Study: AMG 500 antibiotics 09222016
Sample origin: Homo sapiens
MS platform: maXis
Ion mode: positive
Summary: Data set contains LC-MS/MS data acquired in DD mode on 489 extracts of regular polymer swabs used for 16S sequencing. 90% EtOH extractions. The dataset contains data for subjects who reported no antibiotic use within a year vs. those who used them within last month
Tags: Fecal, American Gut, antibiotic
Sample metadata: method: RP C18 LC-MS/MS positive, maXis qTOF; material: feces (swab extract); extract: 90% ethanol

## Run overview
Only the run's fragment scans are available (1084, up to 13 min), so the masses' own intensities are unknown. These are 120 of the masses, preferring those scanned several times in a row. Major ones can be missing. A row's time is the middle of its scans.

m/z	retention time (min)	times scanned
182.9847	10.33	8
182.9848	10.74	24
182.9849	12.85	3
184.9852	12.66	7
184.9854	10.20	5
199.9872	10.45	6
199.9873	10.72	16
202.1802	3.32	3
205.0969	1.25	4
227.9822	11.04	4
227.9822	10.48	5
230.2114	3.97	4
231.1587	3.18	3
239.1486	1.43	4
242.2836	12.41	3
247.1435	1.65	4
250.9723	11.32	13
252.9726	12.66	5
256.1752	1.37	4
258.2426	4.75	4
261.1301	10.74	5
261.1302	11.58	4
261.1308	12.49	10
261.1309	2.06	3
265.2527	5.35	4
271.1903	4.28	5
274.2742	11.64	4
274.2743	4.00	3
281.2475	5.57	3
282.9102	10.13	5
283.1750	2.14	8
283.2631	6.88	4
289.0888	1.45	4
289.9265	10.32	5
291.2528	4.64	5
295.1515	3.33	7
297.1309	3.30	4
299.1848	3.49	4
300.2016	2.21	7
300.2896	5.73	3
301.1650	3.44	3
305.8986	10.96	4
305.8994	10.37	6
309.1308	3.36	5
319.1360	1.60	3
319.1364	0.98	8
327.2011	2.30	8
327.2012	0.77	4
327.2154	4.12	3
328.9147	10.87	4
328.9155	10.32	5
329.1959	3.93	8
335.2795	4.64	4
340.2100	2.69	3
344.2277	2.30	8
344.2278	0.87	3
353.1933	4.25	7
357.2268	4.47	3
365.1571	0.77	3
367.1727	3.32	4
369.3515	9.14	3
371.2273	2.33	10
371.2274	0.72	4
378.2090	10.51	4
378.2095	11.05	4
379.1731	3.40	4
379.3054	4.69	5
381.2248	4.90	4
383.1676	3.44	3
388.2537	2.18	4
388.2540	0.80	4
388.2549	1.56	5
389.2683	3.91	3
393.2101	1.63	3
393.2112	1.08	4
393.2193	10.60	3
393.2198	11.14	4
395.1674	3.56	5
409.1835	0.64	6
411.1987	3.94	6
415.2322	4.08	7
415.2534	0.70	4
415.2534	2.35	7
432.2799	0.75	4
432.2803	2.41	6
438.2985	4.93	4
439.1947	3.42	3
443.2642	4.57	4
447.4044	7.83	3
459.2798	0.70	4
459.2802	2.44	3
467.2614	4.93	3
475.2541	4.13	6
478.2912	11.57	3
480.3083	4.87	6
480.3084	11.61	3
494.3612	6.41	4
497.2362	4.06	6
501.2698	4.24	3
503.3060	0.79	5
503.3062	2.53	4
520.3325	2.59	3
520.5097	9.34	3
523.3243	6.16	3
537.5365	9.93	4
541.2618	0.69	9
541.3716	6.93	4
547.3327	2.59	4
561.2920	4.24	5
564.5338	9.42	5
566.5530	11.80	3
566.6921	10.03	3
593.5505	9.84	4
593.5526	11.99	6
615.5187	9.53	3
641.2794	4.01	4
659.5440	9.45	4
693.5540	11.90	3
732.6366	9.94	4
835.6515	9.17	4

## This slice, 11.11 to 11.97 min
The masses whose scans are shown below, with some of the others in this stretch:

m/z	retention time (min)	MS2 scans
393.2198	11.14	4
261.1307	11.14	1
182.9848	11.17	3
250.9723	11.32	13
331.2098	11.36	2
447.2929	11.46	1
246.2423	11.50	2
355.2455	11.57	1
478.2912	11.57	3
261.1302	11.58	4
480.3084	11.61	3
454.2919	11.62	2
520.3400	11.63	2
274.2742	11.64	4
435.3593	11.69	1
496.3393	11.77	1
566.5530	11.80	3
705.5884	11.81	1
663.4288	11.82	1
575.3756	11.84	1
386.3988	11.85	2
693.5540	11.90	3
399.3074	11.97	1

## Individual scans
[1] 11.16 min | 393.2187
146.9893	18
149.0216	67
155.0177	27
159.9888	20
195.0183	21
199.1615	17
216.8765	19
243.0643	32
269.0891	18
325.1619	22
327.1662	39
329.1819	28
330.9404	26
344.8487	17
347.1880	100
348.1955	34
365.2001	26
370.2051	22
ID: Neutral losses: CH3NO to 348.1955. No formula scored well. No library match.

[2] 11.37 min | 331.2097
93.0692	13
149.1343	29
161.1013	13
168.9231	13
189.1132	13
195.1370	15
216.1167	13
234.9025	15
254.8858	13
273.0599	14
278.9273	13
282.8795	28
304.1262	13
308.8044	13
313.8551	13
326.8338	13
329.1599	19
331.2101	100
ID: Low-mass fragments fit 93.0692 C7H9+. No formula scored well. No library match.

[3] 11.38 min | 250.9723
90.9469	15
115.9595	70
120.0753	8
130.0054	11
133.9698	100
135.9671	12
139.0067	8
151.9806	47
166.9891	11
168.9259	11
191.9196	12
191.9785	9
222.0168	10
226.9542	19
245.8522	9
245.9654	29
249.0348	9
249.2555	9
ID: Reads as inorganic or metal-containing ion.

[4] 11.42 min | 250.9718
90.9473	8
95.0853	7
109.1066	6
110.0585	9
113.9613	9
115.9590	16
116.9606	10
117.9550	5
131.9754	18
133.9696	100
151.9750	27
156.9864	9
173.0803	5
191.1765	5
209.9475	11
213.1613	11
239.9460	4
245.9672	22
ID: Reads as inorganic or metal-containing ion.

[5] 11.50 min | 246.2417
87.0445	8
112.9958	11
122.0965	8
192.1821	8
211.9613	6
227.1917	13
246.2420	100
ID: Ion formula probably C14H32NO2+. This scan alone may not settle the call.

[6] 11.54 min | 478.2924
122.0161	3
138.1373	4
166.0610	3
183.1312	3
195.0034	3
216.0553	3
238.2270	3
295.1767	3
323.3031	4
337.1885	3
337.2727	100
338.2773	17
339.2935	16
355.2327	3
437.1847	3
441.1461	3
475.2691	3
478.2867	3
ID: [M+H]+ of LPE 18:2, C23H44NO7P (rule-based lipid annotation).

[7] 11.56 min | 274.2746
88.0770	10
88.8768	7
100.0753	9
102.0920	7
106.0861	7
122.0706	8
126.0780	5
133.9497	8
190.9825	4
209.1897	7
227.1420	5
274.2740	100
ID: Composition C16H36NO2+; not identified further. This scan alone may not settle the call.

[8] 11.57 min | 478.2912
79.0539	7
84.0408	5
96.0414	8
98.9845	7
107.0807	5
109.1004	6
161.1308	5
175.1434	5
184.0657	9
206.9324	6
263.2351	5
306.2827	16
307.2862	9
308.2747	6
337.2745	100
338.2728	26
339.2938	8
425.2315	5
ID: Assigned ions: 263.2351 C18H31O+, 109.1004 C8H13+, 98.9845 H4O4P+, 79.0539 C6H7+. Level 3: LPE 18:2 | C23H44NO7P | [M+H]+.

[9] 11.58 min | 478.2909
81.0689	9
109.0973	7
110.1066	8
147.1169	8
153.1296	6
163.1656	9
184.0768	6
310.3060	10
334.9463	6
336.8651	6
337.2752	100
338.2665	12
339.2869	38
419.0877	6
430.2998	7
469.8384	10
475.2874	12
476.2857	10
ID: Fragments: 339.2869 C21H39O3+, 338.2665 C20H36NO3+. Ion formula probably C23H45NO7P+.

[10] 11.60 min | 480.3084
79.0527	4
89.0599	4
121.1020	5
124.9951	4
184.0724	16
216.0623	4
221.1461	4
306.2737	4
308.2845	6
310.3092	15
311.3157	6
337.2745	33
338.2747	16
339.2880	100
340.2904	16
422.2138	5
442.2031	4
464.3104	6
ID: Composition C23H47NO7P+; not identified further.

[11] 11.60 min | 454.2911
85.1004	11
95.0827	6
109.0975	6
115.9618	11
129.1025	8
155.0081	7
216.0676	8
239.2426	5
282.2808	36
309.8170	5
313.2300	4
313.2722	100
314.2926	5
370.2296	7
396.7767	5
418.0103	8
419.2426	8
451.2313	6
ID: Assigned ions: 313.2722 C19H37O3+, 85.1004 C6H13+. Level 3: LPE 16:0 | C21H44NO7P | [M+H]+.

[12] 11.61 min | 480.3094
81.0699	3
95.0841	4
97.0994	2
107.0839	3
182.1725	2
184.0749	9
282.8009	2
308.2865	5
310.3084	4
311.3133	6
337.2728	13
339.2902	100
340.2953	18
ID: Neutral losses: C2H8NO4P to 339.2902. Composition C23H47NO7P+; not identified further. This scan alone may not settle the call.

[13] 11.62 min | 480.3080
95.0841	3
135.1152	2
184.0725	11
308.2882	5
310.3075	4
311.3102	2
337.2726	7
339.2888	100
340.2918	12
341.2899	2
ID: Composition C23H47NO7P+; not identified further.

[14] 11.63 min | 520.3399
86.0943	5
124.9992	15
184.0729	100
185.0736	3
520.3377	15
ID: Ion formula probably C26H51NO7P+. The call may need more than this one scan.

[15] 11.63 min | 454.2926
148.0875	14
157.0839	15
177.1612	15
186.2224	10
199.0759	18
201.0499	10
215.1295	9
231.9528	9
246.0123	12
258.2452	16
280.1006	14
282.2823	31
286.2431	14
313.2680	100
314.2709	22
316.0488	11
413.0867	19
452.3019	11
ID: Ion formula probably C21H45NO7P+.

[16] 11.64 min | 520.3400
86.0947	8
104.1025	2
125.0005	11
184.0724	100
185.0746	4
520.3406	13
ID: Ion formula probably C26H51NO7P+. The call may need more than this one scan.

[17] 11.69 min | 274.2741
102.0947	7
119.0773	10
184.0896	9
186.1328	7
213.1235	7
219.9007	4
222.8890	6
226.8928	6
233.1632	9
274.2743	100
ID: Ion formula probably C16H36NO2+.

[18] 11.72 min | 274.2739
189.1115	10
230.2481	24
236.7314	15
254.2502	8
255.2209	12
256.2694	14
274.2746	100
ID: Composition C16H36NO2+; not identified further.

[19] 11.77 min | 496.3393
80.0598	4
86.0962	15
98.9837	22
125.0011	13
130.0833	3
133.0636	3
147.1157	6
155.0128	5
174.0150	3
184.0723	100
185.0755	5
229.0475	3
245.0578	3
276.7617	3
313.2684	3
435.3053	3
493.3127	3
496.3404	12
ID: Composition C24H51NO7P+; not identified further. Likely class: Glycerophospholipids.

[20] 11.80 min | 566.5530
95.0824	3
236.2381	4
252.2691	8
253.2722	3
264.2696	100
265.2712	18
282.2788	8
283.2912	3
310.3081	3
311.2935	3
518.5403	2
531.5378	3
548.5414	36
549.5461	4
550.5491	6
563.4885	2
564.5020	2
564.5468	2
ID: ceramide; Cer 18:1;O2/18:0; C36H71NO3; [M+H]+.

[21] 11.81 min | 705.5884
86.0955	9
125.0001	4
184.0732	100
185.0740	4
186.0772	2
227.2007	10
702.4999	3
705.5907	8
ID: SM 34:0;O2, C39H81N2O6P, [M+H]+; sphingomyelin by its class-specific fragments.

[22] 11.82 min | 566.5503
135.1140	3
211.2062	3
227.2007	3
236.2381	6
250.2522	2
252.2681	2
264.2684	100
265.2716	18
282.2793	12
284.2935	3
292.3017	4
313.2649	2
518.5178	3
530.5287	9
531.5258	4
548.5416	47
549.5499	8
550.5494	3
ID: Assigned ions: 530.5287 C36H68NO+, 282.2793 C18H36NO+, 264.2684 C18H34N+. ceramide; Cer 18:1;O2/18:0; C36H71NO3; [M+H]+.

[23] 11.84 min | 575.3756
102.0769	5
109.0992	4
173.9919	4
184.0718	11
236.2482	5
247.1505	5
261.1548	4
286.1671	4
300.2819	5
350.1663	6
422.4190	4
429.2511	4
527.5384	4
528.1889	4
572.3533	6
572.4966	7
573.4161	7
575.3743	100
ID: No formula scored well. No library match.

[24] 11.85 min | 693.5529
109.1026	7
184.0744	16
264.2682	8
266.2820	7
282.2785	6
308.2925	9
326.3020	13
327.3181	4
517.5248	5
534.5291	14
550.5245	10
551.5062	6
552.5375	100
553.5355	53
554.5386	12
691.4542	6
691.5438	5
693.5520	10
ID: Composition C37H78N2O7P+; not identified further. Likely class: Organic phosphoric acids and derivatives.

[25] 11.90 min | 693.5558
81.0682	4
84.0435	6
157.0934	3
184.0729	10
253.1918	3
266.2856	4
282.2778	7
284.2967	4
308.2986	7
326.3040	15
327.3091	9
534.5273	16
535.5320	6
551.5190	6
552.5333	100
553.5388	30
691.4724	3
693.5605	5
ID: Composition C37H78N2O7P+; not identified further. Likely class: Organic phosphoric acids and derivatives.

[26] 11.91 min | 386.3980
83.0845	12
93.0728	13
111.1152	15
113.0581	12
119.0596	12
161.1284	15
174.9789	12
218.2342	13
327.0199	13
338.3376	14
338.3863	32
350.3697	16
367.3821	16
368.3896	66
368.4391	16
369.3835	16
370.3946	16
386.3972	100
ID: Ion formula probably C24H52NO2+. This scan alone may not settle the call. Some main peaks are unassigned, so the spectrum may be mixed.

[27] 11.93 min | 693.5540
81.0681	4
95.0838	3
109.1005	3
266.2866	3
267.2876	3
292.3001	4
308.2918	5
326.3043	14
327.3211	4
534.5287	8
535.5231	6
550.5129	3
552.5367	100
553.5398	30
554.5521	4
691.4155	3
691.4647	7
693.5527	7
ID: Likely the lipid PE-Cer 35:0;O3 (C37H77N2O7P, [M+H]+).

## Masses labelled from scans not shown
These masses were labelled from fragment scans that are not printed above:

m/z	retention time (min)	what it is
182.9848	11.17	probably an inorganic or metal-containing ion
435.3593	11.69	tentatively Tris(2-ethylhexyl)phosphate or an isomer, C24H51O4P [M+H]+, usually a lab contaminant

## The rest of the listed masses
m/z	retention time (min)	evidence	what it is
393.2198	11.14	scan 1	no label
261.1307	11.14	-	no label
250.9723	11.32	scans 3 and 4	probably an inorganic or metal-containing ion
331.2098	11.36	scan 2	no label
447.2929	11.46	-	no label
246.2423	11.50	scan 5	tentatively C14H32NO2+
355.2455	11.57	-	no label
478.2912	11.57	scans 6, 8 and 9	LPE 18:2, C23H44NO7P [M+H]+
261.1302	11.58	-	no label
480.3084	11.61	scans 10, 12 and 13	C23H47NO7P+
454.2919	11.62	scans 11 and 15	LPE 16:0, C21H44NO7P [M+H]+
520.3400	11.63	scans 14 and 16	tentatively C26H51NO7P+
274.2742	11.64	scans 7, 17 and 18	probably C16H36NO2+
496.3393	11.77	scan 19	C24H51NO7P+
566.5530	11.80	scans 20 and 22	Cer 18:1;O2/18:0, C36H71NO3 [M+H]+
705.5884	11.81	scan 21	SM 34:0;O2, C39H81N2O6P [M+H]+
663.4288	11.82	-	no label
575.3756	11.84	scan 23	no label
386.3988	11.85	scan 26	tentatively C24H52NO2+ (the spectrum may be mixed)
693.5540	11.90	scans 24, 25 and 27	likely PE-Cer 35:0;O3, C37H77N2O7P [M+H]+
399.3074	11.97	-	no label